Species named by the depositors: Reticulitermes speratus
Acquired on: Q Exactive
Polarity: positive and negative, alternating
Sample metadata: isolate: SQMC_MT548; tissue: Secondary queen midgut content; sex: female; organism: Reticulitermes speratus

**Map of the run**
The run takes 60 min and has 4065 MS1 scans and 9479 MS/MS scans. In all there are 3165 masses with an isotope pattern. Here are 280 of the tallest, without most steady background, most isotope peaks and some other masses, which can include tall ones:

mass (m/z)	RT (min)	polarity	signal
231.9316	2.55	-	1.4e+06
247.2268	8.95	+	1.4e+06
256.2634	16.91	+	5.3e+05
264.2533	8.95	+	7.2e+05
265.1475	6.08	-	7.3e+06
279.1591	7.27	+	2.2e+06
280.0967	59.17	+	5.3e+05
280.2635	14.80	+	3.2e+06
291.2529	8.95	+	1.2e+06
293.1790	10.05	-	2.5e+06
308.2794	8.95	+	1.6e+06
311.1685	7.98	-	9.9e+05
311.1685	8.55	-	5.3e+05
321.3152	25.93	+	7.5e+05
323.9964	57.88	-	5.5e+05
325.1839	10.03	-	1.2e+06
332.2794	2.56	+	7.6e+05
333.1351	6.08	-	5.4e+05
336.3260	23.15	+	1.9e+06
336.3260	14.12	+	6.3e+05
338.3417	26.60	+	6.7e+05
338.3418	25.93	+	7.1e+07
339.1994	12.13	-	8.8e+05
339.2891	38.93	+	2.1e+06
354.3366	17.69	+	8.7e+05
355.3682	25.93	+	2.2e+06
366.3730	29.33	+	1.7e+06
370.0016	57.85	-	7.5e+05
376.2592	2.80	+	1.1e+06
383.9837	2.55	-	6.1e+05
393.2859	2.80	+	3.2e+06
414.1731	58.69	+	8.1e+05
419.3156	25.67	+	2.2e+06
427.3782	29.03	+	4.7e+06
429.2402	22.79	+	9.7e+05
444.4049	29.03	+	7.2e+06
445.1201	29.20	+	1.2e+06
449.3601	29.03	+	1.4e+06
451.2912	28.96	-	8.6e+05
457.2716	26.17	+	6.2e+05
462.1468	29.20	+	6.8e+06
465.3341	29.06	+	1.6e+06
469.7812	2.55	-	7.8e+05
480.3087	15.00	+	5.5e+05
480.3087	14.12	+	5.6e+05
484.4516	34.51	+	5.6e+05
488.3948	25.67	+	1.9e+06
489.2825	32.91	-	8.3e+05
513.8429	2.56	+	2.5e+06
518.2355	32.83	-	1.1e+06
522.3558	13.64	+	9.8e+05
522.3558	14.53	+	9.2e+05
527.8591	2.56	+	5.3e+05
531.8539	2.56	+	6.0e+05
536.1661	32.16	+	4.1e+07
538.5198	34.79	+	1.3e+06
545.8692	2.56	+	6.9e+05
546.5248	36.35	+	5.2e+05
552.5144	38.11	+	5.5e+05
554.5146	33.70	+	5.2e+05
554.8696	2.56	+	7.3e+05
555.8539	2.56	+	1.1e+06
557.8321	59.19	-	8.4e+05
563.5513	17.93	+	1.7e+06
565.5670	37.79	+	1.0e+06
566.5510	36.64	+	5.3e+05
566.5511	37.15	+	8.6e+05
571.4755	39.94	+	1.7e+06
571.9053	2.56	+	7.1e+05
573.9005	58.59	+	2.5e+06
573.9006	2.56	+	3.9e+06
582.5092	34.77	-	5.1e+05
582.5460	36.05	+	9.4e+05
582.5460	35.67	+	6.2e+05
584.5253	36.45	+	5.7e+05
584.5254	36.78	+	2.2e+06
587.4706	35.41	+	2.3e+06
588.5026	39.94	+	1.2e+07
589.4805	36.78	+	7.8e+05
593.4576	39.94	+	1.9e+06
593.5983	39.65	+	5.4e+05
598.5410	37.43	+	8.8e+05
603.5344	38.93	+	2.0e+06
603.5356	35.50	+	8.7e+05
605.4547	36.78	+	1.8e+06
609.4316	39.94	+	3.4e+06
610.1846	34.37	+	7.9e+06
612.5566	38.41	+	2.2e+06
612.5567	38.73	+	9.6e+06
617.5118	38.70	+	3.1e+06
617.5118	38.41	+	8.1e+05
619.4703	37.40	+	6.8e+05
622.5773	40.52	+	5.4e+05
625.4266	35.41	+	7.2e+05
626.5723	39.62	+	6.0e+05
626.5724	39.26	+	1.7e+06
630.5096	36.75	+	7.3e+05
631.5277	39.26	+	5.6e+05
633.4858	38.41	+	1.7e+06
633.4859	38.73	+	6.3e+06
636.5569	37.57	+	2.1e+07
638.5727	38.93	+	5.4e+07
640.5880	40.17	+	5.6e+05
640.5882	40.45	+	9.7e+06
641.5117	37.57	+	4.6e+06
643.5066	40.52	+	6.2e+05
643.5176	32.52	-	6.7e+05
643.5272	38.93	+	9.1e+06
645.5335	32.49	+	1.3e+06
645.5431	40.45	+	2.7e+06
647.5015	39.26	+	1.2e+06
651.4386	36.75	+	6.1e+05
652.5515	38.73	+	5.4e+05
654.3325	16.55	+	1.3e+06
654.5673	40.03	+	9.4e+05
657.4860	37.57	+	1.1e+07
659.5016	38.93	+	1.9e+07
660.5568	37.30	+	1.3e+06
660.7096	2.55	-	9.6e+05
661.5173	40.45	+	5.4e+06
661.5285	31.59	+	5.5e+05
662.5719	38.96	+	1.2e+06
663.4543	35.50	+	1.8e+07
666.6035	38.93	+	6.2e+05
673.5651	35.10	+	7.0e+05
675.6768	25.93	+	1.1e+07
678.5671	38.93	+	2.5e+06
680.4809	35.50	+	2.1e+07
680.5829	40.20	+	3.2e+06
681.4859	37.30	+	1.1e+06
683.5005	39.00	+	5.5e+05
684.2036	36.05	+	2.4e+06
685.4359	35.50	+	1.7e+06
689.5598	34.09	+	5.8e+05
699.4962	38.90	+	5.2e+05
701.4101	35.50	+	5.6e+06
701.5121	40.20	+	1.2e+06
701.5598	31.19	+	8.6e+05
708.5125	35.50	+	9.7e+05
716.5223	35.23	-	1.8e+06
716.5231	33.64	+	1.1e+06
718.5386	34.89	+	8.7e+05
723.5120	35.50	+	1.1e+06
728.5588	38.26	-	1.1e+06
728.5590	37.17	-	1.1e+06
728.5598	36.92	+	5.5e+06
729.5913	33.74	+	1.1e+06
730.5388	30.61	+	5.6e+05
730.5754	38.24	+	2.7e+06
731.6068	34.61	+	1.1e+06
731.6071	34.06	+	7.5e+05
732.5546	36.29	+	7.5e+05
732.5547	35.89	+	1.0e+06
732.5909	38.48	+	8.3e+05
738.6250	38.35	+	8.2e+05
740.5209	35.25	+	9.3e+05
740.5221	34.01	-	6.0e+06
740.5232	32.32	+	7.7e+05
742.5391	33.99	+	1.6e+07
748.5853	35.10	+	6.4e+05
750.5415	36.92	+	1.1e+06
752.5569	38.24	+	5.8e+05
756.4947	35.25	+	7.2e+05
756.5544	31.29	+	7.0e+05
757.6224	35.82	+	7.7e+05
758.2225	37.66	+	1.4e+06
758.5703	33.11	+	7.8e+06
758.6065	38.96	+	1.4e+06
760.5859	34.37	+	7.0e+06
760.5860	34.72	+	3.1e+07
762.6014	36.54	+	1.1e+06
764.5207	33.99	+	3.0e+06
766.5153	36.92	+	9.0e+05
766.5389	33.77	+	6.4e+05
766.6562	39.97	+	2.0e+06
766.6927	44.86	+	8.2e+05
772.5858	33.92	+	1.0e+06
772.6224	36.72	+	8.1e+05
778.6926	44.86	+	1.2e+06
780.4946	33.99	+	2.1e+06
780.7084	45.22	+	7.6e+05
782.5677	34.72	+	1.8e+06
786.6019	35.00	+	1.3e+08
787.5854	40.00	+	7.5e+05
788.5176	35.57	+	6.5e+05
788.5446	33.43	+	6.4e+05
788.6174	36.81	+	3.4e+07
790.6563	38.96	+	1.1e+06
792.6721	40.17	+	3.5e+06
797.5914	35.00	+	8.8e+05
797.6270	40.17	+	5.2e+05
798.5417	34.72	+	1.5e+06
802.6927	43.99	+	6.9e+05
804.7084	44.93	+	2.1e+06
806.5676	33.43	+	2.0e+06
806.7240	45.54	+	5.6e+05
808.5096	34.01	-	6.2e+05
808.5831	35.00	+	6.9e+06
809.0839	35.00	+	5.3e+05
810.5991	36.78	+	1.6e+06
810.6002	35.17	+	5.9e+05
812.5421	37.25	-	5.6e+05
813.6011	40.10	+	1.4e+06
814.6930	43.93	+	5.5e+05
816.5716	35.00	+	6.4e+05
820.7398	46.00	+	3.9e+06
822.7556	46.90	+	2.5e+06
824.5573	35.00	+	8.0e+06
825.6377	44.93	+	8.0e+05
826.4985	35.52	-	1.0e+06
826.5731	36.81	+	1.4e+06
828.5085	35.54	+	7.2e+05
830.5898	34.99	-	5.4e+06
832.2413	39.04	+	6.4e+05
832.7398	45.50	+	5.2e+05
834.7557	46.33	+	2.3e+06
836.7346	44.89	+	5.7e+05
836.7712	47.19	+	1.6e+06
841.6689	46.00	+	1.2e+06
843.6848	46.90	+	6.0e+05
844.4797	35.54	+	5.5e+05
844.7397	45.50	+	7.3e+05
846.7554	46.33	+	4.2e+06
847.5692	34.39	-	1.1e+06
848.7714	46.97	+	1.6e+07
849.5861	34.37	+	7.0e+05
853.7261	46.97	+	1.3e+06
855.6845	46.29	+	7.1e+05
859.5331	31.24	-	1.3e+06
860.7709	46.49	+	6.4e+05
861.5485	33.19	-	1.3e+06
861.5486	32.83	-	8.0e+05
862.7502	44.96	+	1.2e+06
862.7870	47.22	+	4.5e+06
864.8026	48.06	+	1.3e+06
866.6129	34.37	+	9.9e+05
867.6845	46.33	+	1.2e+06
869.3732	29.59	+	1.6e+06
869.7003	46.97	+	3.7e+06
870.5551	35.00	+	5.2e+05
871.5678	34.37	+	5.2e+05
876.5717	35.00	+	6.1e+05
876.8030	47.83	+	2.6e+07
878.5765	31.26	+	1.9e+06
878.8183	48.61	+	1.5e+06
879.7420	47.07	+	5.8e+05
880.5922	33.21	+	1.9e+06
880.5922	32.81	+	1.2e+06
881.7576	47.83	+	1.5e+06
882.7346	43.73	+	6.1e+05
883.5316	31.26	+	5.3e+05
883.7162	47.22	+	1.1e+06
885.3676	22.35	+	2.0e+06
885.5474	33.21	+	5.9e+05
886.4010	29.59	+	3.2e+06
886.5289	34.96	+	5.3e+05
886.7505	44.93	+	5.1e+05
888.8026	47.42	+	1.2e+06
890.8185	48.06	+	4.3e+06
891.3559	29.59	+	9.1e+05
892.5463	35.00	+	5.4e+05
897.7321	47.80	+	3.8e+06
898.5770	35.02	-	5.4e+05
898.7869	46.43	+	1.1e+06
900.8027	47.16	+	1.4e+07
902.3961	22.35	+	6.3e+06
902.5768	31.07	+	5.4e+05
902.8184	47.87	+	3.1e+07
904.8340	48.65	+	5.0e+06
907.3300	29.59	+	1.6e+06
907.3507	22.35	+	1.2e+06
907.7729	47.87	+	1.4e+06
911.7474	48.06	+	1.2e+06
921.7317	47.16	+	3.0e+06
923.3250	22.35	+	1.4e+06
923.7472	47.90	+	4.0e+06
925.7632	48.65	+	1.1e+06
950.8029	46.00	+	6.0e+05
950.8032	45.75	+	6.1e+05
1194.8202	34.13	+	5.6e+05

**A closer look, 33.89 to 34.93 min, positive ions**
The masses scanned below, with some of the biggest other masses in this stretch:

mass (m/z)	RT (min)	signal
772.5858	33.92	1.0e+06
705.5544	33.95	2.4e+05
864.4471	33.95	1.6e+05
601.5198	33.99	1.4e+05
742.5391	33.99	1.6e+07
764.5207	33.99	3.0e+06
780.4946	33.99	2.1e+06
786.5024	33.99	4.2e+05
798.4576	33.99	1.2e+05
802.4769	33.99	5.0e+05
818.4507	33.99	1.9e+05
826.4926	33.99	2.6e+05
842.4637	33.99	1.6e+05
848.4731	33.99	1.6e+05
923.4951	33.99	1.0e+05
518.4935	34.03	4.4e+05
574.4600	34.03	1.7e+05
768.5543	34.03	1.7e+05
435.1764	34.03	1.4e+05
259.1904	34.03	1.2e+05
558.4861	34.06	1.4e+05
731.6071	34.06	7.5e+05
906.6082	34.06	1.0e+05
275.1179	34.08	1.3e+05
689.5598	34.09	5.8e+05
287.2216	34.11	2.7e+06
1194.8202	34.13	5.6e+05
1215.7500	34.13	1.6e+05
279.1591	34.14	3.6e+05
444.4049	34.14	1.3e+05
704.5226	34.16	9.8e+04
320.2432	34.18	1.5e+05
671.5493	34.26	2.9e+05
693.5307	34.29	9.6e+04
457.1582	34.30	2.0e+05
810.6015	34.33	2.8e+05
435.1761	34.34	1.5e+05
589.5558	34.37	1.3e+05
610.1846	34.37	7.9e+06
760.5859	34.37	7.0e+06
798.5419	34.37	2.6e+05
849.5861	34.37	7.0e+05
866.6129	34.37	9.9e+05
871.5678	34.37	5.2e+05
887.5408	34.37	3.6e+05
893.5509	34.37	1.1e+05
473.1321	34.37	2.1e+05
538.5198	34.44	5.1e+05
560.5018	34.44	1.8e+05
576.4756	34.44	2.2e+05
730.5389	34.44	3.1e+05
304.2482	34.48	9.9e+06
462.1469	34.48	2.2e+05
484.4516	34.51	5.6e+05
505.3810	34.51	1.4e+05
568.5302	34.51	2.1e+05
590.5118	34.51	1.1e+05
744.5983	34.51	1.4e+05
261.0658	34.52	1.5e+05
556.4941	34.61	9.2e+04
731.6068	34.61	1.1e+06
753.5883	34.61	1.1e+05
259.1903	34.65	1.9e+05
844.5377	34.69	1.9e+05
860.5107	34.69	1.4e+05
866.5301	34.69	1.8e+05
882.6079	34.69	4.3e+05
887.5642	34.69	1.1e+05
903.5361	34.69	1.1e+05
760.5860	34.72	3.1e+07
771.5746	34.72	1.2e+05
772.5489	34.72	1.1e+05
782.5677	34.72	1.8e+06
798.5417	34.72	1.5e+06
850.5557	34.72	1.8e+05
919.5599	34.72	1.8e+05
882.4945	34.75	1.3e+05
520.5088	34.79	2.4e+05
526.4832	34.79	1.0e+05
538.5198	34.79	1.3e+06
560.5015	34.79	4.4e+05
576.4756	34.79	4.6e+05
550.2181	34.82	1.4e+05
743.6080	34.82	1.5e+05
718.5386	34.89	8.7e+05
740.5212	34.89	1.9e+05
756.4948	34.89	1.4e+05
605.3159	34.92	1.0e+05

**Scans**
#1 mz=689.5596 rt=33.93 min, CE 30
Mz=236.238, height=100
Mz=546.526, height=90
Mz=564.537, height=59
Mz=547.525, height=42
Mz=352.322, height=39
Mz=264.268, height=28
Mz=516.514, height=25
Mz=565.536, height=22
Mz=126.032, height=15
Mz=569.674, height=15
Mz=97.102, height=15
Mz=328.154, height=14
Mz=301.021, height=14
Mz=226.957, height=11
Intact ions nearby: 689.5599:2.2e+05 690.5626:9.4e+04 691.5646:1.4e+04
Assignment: Assigned product ions: 564.537 C36H70NO3+, 546.526 C36H68NO2+, 516.514 C35H66NO+, 352.322 C22H42NO2+, 236.238 C16H30N+, 126.032 C2H9NO3P+. Tentative composition C38H78N2O6P+.

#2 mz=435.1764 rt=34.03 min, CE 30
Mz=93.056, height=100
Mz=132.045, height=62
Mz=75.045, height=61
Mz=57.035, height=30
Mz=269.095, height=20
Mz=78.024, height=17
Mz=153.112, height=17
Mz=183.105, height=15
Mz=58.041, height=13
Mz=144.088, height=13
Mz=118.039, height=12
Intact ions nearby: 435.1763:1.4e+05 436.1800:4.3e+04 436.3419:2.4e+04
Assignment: Assigned product ions: 132.045 C8H6NO+, 93.056 C3H9O3+, 75.045 C3H7O2+, 57.035 C3H5O+. Tentative composition C21H27N2O8+.
Candidates for C21H26N2O8 [M+H]+, with the chance of each:
- O=C(Nc1ccc(Cc2ccc(NC(=O)OCC(O)CO)cc2)cc1)OCC(O)CO (in silico): 0.18
- something else: 0.82

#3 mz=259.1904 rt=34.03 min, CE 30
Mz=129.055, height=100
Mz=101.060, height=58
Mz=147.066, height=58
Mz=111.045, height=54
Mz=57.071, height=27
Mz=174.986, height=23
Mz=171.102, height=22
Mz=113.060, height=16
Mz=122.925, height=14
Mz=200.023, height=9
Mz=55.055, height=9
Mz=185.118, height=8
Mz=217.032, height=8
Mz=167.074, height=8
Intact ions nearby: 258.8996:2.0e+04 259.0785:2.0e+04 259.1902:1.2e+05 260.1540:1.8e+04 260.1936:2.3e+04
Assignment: Fragments: 129.055 C6H9O3+, 101.060 C5H9O2+. Tentatively dibutyladipate, CCCCOC(=O)CCCCC(=O)OCCCC (C14H26O4, [M+H]+). Likely class: Fatty Acyls.
Candidates for C14H26O4 [M+H]+, with the chance of each:
- dibutyladipate, CCCCOC(=O)CCCCC(=O)OCCCC: 0.54
- Diisobutyl adipate, CC(C)COC(=O)CCCCC(=O)OCC(C)C: 0.19
- something else: 0.27

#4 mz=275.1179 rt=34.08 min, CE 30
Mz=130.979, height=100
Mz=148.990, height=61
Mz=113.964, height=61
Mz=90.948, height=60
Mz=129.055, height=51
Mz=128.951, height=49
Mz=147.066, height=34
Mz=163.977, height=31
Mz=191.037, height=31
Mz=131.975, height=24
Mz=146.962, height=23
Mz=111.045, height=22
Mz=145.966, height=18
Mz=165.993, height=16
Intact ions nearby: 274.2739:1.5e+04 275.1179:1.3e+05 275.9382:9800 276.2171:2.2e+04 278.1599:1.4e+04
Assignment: Reads as iron adduct ion (FeC11H25NO3+).

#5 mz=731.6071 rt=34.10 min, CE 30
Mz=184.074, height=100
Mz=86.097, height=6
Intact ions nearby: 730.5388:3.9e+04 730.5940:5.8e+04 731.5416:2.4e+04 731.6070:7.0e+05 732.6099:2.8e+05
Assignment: Fragment formulas: 184.074 C5H15NO4P+, 86.097 C5H12N+. Lipid: SM 36:1;O2 (C41H83N2O6P, [M+H]+).

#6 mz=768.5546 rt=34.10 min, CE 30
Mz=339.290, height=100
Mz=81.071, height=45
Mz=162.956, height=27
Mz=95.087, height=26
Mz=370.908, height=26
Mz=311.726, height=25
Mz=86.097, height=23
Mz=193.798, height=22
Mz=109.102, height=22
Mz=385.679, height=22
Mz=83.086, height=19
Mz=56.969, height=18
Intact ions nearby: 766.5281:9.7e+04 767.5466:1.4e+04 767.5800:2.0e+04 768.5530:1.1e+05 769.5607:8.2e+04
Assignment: Fragment formulas: 339.290 C21H39O3+, 109.102 C8H13+, 95.087 C7H11+, 86.097 C5H12N+, 83.086 C6H11+, 81.071 C6H9+. Tentative composition C43H79NO8P+. Likely class: Glycerophospholipids.

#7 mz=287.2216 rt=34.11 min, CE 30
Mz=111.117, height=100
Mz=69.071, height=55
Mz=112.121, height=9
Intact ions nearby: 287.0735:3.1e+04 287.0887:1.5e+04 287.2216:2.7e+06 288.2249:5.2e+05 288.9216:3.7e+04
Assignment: Fragments: 111.117 C8H15+, 69.071 C5H9+. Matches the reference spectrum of 2,2,4-Trimethyl-1,3-pentadienol diisobutyrate. Formula C16H30O4, ion [M+H]+, structure CC(C)C(=O)OCC(C)(C)C(OC(=O)C(C)C)C(C)C. Belongs to Organic acids and derivatives / Carboxylic acids and derivatives.

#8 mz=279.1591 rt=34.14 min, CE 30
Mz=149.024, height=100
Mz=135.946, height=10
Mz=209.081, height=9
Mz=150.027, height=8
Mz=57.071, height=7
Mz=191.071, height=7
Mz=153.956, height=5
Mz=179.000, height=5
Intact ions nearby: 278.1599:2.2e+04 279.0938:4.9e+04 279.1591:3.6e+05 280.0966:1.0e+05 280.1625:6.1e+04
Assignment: Fragments: 209.081 C11H13O4+, 191.071 C11H11O3+, 149.024 C8H5O3+, 57.071 C4H9+. Ion C16H23O4+, likely [M+H]+ of C16H22O4; structure open. Likely class: Benzene and substituted derivatives.

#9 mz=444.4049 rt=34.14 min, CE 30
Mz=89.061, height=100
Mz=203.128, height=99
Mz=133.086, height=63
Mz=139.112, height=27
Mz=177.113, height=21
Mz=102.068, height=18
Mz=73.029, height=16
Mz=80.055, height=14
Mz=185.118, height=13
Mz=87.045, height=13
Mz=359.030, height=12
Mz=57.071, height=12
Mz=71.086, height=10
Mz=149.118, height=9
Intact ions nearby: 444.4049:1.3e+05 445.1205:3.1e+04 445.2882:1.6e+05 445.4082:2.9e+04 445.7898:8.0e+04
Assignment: Ion C26H54NO4+, likely [M+NH4]+ of C26H50O4; structure open. Likely class: Fatty Acyls.
Candidates for C26H50O4 [M+NH4]+, with the chance of each:
- Dioctyl sebacate, CCCCCCCCOC(=O)CCCCCCCCC(=O)OCCCCCCCC: 0.25
- bis (2ethylhexyl) sebacate, CCCCC(CC)COC(=O)CCCCCCCCC(=O)OCC(CC)CCCC: 0.11
- bis(6-methylheptyl) decanedioate, CC(C)CCCCCOC(=O)CCCCCCCCC(=O)OCCCCCC(C)C: 0.07
- something else: 0.57

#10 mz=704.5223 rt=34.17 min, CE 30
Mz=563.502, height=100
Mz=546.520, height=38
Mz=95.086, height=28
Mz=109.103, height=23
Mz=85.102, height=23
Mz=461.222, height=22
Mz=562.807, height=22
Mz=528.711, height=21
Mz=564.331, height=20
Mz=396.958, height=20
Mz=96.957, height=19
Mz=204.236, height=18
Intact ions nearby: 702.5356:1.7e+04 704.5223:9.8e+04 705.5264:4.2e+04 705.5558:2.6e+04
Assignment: Assigned product ions: 95.086 C7H11+, 85.102 C6H13+. Fragments are those of a phosphatidylethanolamine. Mass fits PE 33:1, C38H74NO8P, as [M+H]+.

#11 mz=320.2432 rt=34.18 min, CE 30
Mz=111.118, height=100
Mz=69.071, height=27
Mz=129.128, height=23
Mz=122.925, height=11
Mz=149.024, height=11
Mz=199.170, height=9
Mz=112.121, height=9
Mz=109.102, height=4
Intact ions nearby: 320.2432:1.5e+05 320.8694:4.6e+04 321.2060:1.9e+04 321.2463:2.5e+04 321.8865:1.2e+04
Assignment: Ion C16H34NO5+, likely [M+NH4]+ of C16H30O5; structure open.

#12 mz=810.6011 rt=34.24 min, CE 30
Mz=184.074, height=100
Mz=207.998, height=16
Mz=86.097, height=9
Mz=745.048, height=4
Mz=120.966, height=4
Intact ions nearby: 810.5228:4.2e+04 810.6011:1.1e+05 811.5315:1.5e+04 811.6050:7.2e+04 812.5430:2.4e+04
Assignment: Assigned ions: 184.074 C5H15NO4P+, 86.097 C5H12N+. Level 3: PC 38:4 | C46H84NO8P | [M+H]+. Only the total of carbons and double bonds is known.

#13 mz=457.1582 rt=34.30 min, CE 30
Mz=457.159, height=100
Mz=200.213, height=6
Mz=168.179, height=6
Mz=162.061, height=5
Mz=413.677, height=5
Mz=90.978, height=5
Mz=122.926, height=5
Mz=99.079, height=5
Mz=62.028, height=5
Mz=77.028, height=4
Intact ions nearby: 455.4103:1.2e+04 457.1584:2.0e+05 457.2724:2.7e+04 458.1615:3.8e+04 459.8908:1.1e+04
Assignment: Composition C21H26N2NaO8+; not identified further. This ion alone may not settle the call.

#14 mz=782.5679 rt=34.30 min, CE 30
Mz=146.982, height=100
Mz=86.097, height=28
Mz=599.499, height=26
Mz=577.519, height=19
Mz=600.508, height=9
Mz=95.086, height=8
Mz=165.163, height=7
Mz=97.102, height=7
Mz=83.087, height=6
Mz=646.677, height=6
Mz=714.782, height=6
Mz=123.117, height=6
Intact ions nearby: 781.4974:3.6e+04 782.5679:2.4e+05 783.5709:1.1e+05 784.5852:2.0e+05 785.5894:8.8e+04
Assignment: Assigned ions: 146.982 C2H5NaO4P+, 123.117 C9H15+, 97.102 C7H13+, 95.086 C7H11+, 86.097 C5H12N+, 83.087 C6H11+. Lipid PC 34:1 (C42H82NO8P, [M+Na]+); chains and positions are not fixed.

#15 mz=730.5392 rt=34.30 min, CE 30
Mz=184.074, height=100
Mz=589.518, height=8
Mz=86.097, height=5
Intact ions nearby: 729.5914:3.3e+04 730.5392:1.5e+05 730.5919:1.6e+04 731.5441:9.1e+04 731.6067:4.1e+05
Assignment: Fragment formulas: 184.074 C5H15NO4P+, 86.097 C5H12N+. Composition C40H77NO8P+; not identified further. Likely class: Glycerophospholipids.

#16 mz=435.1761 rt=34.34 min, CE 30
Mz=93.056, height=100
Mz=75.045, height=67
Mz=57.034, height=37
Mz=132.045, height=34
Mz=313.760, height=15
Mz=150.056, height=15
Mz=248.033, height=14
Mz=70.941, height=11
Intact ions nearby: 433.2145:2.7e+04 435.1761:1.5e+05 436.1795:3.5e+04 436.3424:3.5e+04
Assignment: Assigned ions: 132.045 C8H6NO+, 93.056 C3H9O3+, 75.045 C3H7O2+, 57.034 C3H5O+. Tentative composition C21H27N2O8+.
Candidates for C21H26N2O8 [M+H]+, with the chance of each:
- O=C(Nc1ccc(Cc2ccc(NC(=O)OCC(O)CO)cc2)cc1)OCC(O)CO (in silico): 0.18
- something else: 0.82

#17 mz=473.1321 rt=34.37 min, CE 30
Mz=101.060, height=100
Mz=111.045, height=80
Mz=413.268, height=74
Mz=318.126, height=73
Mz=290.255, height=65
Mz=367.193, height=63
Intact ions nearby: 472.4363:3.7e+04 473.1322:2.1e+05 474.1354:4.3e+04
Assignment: Ion C21H26KN2O8+, likely [M+K]+ of C21H26N2O8; structure open. Likely class: Benzene and substituted derivatives. This ion alone may not settle the call.

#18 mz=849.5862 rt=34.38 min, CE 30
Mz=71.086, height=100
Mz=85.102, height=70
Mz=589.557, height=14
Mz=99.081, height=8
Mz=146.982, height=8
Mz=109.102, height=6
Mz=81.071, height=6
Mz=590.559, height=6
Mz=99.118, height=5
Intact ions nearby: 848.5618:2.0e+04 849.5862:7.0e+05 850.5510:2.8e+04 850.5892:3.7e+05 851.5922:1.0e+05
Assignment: Formula: undetermined. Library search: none.

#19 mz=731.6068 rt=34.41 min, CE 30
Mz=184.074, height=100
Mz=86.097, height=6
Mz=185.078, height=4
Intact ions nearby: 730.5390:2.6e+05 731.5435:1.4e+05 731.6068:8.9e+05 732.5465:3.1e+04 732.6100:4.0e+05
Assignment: Assigned ions: 184.074 C5H15NO4P+, 86.097 C5H12N+. SM 36:1;O2, C41H83N2O6P, [M+H]+; sphingomyelin by its class-specific fragments.

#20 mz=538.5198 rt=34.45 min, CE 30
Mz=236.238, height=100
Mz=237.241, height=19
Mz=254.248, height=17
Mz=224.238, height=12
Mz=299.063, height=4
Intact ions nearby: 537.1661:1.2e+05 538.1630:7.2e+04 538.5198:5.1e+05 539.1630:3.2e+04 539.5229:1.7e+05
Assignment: Assigned ions: 254.248 C16H32NO+, 236.238 C16H30N+, 224.238 C15H30N+. Tentatively the lipid Cer 34:1;O2 (C34H67NO3, [M+H]+).

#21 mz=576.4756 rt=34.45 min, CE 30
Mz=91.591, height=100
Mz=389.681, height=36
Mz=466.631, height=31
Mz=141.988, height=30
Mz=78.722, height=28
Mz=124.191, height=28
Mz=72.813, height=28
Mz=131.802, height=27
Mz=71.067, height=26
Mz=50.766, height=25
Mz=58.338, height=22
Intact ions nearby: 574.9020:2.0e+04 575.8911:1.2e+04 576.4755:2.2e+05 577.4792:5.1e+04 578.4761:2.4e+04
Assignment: Comes out with scan 20, and together they fit one molecule, C34H67NO3, as [M+H]+ there and [M+K]+ here. That would make the ion C34H67KNO3+.

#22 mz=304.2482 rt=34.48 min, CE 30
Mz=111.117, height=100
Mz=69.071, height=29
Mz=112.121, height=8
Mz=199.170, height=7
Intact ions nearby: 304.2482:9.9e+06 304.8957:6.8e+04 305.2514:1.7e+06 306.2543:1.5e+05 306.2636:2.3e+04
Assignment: Fragment formulas: 199.170 C12H23O2+, 111.117 C8H15+, 69.071 C5H9+. [M+NH4]+ of C16H30O4, probably 2,2,4-Trimethyl-1,3-pentadienol diisobutyrate, CC(C)C(=O)OCC(C)(C)C(OC(=O)C(C)C)C(C)C. Likely class: Carboxylic acids and derivatives.
Candidates for C16H30O4 [M+NH4]+, with the chance of each:
- 2,2,4-Trimethyl-1,3-pentadienol diisobutyrate, CC(C)C(=O)OCC(C)(C)C(OC(=O)C(C)C)C(C)C: 0.87
- (3-butanoyloxy-2,2,4-trimethylpentyl) butanoate, CCCC(=O)OCC(C)(C)C(OC(=O)CCC)C(C)C: 0.04
- something else: 0.09

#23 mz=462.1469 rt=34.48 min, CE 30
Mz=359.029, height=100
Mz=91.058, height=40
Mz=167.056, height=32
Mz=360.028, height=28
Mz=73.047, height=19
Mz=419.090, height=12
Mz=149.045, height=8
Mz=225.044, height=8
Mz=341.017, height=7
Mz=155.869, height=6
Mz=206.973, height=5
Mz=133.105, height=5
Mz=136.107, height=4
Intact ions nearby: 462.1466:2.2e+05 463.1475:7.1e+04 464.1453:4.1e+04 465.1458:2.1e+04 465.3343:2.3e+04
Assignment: Reads as siloxane background ion.

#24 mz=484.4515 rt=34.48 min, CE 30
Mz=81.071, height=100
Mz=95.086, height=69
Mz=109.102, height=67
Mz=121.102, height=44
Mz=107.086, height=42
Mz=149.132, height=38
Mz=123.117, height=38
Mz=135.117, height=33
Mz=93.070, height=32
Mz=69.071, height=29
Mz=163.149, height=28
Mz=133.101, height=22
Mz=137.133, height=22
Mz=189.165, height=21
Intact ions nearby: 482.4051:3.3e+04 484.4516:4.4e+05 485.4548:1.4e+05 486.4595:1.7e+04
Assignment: Fragment formulas: 109.102 C8H13+, 95.086 C7H11+, 81.071 C6H9+. Composition C33H58NO+; not identified further. Likely class: Prenol lipids.

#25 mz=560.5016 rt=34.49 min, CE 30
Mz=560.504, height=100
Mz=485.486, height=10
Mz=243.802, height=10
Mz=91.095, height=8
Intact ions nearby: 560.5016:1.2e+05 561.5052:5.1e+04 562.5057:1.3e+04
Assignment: Appears at about the same time as scan 20, and together they fit one molecule, C34H67NO3, as [M+H]+ there and [M+Na]+ here. The ion is then C34H67NNaO3+.

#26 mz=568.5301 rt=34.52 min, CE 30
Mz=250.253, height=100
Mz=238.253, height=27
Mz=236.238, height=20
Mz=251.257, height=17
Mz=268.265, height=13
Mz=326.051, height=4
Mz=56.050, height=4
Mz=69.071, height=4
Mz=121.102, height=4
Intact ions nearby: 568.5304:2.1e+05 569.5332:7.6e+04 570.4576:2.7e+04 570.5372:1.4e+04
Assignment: Peaks explained: 268.265 C17H34NO+, 250.253 C17H32N+, 238.253 C16H32N+, 236.238 C16H30N+. Ion C35H70NO4+, likely [M+H]+ of C35H69NO4; structure open. Likely class: Sphingolipids.

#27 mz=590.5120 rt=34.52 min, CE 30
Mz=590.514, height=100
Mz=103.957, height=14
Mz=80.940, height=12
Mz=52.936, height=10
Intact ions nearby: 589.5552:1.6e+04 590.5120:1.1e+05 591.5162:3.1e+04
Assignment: Elutes with scan 26, and the two masses fit one molecule, C35H69NO4, as [M+H]+ there and [M+Na]+ here. That would make the ion C35H69NNaO4+.

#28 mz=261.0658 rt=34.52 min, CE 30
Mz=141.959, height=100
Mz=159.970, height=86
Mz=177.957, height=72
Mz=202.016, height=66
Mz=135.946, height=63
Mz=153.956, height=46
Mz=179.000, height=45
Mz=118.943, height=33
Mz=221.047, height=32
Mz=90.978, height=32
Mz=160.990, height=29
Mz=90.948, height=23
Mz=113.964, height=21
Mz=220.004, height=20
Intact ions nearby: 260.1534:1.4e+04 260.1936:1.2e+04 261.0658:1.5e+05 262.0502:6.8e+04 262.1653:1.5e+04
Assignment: Reads as iron adduct ion (FeC9H19NO4+).

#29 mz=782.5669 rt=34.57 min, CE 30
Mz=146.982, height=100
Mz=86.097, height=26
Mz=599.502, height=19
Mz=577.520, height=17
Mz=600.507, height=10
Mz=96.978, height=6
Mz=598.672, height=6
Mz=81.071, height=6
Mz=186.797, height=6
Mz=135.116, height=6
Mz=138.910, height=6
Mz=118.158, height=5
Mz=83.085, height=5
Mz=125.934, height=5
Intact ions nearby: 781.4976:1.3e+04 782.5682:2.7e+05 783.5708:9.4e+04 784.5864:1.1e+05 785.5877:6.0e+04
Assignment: Fragments: 599.502 C37H68NaO4+, 146.982 C2H5NaO4P+, 86.097 C5H12N+. Likely the lipid PC 34:1 (C42H82NO8P, [M+Na]+).

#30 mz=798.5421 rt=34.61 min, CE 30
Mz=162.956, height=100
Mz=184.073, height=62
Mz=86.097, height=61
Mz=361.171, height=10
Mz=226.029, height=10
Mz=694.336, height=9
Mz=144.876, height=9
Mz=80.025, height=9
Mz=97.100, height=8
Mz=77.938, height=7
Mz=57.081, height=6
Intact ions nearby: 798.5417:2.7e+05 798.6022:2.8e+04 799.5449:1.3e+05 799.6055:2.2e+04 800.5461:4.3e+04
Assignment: This mass peaks at the same time as that of scan 14, and the two masses fit one molecule, C42H82NO8P, as [M+Na]+ there and [M+K]+ here. So this ion is probably C42H82KNO8P+.

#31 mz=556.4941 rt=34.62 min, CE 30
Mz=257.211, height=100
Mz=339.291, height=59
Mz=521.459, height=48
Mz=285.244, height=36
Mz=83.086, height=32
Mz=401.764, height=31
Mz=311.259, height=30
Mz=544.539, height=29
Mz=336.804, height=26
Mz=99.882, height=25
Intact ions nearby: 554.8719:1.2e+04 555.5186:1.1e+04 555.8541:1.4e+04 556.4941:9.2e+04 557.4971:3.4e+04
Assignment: Level 3: DG 30:1 | C33H62O5 | [M+NH4]+.

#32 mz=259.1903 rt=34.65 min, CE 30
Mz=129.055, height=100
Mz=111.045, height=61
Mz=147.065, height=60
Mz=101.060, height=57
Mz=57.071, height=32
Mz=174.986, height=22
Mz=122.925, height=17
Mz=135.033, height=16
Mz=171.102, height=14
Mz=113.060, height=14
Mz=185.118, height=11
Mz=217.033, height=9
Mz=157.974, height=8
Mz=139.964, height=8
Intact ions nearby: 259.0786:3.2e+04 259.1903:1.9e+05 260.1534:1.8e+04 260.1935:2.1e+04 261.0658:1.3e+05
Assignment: Tentatively dibutyladipate, CCCCOC(=O)CCCCC(=O)OCCCC (C14H26O4, [M+H]+).
Candidates for C14H26O4 [M+H]+, with the chance of each:
- dibutyladipate, CCCCOC(=O)CCCCC(=O)OCCCC: 0.55
- Diisobutyl adipate, CC(C)COC(=O)CCCCC(=O)OCC(C)C: 0.19
- something else: 0.26

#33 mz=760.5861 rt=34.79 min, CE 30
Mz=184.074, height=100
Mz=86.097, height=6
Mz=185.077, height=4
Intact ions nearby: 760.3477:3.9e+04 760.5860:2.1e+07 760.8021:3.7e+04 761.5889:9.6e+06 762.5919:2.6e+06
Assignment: This mass peaks at the same time as that of scan 14, and together they fit one molecule, C42H82NO8P, as [M+Na]+ there and [M+H]+ here. Assigned ions: 184.074 C5H15NO4P+, 86.097 C5H12N+. Lipid: PC 34:1 (C42H82NO8P, [M+H]+).

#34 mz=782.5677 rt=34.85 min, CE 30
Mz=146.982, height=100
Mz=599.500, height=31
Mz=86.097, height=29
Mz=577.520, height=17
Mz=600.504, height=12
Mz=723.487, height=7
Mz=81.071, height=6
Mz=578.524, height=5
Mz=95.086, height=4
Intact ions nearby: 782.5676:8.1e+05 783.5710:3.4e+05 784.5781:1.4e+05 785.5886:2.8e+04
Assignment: Peaks explained: 146.982 C2H5NaO4P+, 95.086 C7H11+, 86.097 C5H12N+, 81.071 C6H9+. Lipid PC 34:1 (C42H82NO8P, [M+Na]+); chains and positions are not fixed.

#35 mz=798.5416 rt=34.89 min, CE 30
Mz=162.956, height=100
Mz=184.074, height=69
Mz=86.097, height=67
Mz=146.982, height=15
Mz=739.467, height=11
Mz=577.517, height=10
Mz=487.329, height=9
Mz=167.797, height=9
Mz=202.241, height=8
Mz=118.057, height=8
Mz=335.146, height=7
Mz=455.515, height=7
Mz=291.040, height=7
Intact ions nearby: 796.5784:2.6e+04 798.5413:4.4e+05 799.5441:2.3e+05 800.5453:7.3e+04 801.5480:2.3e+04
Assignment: This mass peaks at the same time as that of scan 14, and together they fit one molecule, C42H82NO8P, as [M+Na]+ there and [M+K]+ here. The ion is then C42H82KNO8P+.

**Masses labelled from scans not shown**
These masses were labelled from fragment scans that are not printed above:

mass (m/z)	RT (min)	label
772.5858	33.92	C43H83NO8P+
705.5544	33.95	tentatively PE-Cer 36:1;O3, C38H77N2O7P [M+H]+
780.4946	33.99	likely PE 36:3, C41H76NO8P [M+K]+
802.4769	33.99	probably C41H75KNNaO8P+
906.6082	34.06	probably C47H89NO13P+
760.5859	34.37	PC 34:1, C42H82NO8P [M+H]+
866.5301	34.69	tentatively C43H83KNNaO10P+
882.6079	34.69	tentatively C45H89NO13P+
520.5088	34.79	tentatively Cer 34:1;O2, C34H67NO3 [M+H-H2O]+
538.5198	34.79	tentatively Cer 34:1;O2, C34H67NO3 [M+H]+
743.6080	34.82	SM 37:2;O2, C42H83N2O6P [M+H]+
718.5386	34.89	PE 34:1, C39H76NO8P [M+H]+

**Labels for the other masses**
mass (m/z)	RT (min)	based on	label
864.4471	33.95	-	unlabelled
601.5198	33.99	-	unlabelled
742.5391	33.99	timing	probably [M+H]+ of the molecule that gives 780.4946 (likely PE 36:3)
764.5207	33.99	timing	probably [M+Na]+ of the molecule that gives 780.4946 (likely PE 36:3)
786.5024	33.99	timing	probably [M+2Na-H]+ of the molecule that gives 780.4946 (likely PE 36:3)
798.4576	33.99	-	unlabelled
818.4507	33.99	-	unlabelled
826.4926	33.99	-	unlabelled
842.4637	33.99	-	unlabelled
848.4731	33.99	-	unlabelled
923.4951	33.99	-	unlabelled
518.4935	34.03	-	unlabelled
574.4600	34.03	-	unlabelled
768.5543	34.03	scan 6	tentatively C43H79NO8P+
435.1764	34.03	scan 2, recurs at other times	tentatively C21H27N2O8+ (perhaps background, or a peak's tail)
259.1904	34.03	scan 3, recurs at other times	tentatively dibutyladipate, C14H26O4 [M+H]+, usually a lab contaminant (perhaps background, or a peak's tail)
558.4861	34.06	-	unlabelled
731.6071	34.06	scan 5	SM 36:1;O2, C41H83N2O6P [M+H]+
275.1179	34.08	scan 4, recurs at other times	probably an iron adduct ion (perhaps background, or a peak's tail)
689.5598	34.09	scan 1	tentatively C38H78N2O6P+
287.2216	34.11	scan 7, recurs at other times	putatively 2,2,4-Trimethyl-1,3-pentadienol diisobutyrate, C16H30O4 [M+H]+, usually a lab contaminant (perhaps background, or a peak's tail)
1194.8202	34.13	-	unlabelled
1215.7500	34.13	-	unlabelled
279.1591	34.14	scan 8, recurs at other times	probably C16H22O4 [M+H]+ (perhaps background, or a peak's tail)
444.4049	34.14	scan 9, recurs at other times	probably C26H50O4 [M+NH4]+ (perhaps background, or a peak's tail)
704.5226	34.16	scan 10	PE 33:1, C38H74NO8P [M+H]+
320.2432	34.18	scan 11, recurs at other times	probably C16H30O5 [M+NH4]+ (perhaps background, or a peak's tail)
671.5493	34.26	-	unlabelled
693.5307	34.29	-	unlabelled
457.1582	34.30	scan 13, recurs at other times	probably C21H26N2NaO8+ (perhaps background, or a peak's tail)
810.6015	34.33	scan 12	PC 38:4, C46H84NO8P [M+H]+
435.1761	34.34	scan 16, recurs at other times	tentatively C21H27N2O8+ (perhaps background, or a peak's tail)
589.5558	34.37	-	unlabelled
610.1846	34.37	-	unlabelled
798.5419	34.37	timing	probably [M+K]+ of the molecule that gives 760.5859 (PC 34:1)
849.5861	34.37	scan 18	unlabelled
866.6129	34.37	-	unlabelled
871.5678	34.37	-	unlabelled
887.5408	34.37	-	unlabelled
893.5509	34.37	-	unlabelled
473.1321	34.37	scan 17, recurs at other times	probably C21H26N2O8 [M+K]+ (perhaps background, or a peak's tail)
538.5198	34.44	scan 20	tentatively Cer 34:1;O2, C34H67NO3 [M+H]+
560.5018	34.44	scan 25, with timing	probably [M+Na]+ of the molecule that gives 538.5198 (tentatively Cer 34:1;O2)
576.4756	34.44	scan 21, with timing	probably [M+K]+ of the molecule that gives 538.5198 (tentatively Cer 34:1;O2)
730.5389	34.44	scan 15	C40H77NO8P+
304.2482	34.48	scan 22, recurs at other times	likely 2,2,4-Trimethyl-1,3-pentadienol diisobutyrate, C16H30O4 [M+NH4]+, usually a lab contaminant (perhaps background, or a peak's tail)
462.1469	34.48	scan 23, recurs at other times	probably a siloxane background ion (perhaps background, or a peak's tail)
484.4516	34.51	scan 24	C33H58NO+
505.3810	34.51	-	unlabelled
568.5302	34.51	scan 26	probably C35H69NO4 [M+H]+
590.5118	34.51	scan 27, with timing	probably [M+Na]+ of the molecule that gives 568.5302 (C35H69NO4)
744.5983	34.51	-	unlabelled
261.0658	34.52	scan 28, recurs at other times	probably an iron adduct ion (perhaps background, or a peak's tail)
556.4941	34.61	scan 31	DG 30:1, C33H62O5 [M+NH4]+
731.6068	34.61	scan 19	SM 36:1;O2, C41H83N2O6P [M+H]+
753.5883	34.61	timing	probably [M+Na]+ of the molecule that gives 731.6068 (SM 36:1;O2)
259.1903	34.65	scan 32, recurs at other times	tentatively dibutyladipate, C14H26O4 [M+H]+, usually a lab contaminant (perhaps background, or a peak's tail)
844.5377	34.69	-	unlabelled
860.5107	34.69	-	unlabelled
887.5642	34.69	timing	probably [M+Na]+ of the molecule that gives 882.6079 (tentatively C45H85O13P)
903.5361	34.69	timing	probably [M+K]+ of the molecule that gives 882.6079 (tentatively C45H85O13P)
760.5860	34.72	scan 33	PC 34:1, C42H82NO8P [M+H]+
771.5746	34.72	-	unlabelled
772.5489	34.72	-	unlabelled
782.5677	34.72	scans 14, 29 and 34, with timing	probably [M+Na]+ of the molecule that gives 760.5860 (PC 34:1)
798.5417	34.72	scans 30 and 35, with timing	probably [M+K]+ of the molecule that gives 760.5860 (PC 34:1)
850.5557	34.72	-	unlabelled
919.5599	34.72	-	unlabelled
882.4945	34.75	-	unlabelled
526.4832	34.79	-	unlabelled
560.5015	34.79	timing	probably [M+Na]+ of the molecule that gives 538.5198 (tentatively Cer 34:1;O2)
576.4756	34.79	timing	probably [M+K]+ of the molecule that gives 538.5198 (tentatively Cer 34:1;O2)
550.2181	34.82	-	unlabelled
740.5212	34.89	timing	probably [M+Na]+ of the molecule that gives 718.5386 (PE 34:1)
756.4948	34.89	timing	probably [M+K]+ of the molecule that gives 718.5386 (PE 34:1)
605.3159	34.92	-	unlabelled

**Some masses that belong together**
- At 33.99 min, 4 masses probably come from one molecule, likely PE 36:3 (C41H76NO8P): 780.4946 [M+K]+, 742.5391 [M+H]+, 764.5207 [M+Na]+ and 786.5024 [M+2Na-H]+.
- At 34.37 min, 2 masses probably come from one molecule, PC 34:1 (C42H82NO8P): 760.5859 [M+H]+ and 798.5419 [M+K]+.
- At 34.44 min, 3 masses probably come from one molecule, tentatively Cer 34:1;O2 (C34H67NO3): 538.5198 [M+H]+, 560.5018 [M+Na]+ and 576.4756 [M+K]+.
- At 34.51 min, 2 masses probably come from one molecule, C35H69NO4: 568.5302 [M+H]+ and 590.5118 [M+Na]+.
- At 34.61 min, 2 masses probably come from one molecule, SM 36:1;O2 (C41H83N2O6P): 731.6068 [M+H]+ and 753.5883 [M+Na]+.
- At 34.69 min, 3 masses probably come from one molecule, C45H85O13P: 882.6079 [M+NH4]+, 887.5642 [M+Na]+ and 903.5361 [M+K]+.
- At 34.72 min, 3 masses probably come from one molecule, PC 34:1 (C42H82NO8P): 760.5860 [M+H]+, 782.5677 [M+Na]+ and 798.5417 [M+K]+.
- At 34.79 min, 3 masses probably come from one molecule, tentatively Cer 34:1;O2 (C34H67NO3): 538.5198 [M+H]+, 560.5015 [M+Na]+ and 576.4756 [M+K]+.
- At 34.89 min, 3 masses probably come from one molecule, PE 34:1 (C39H76NO8P): 718.5386 [M+H]+, 740.5212 [M+Na]+ and 756.4948 [M+K]+.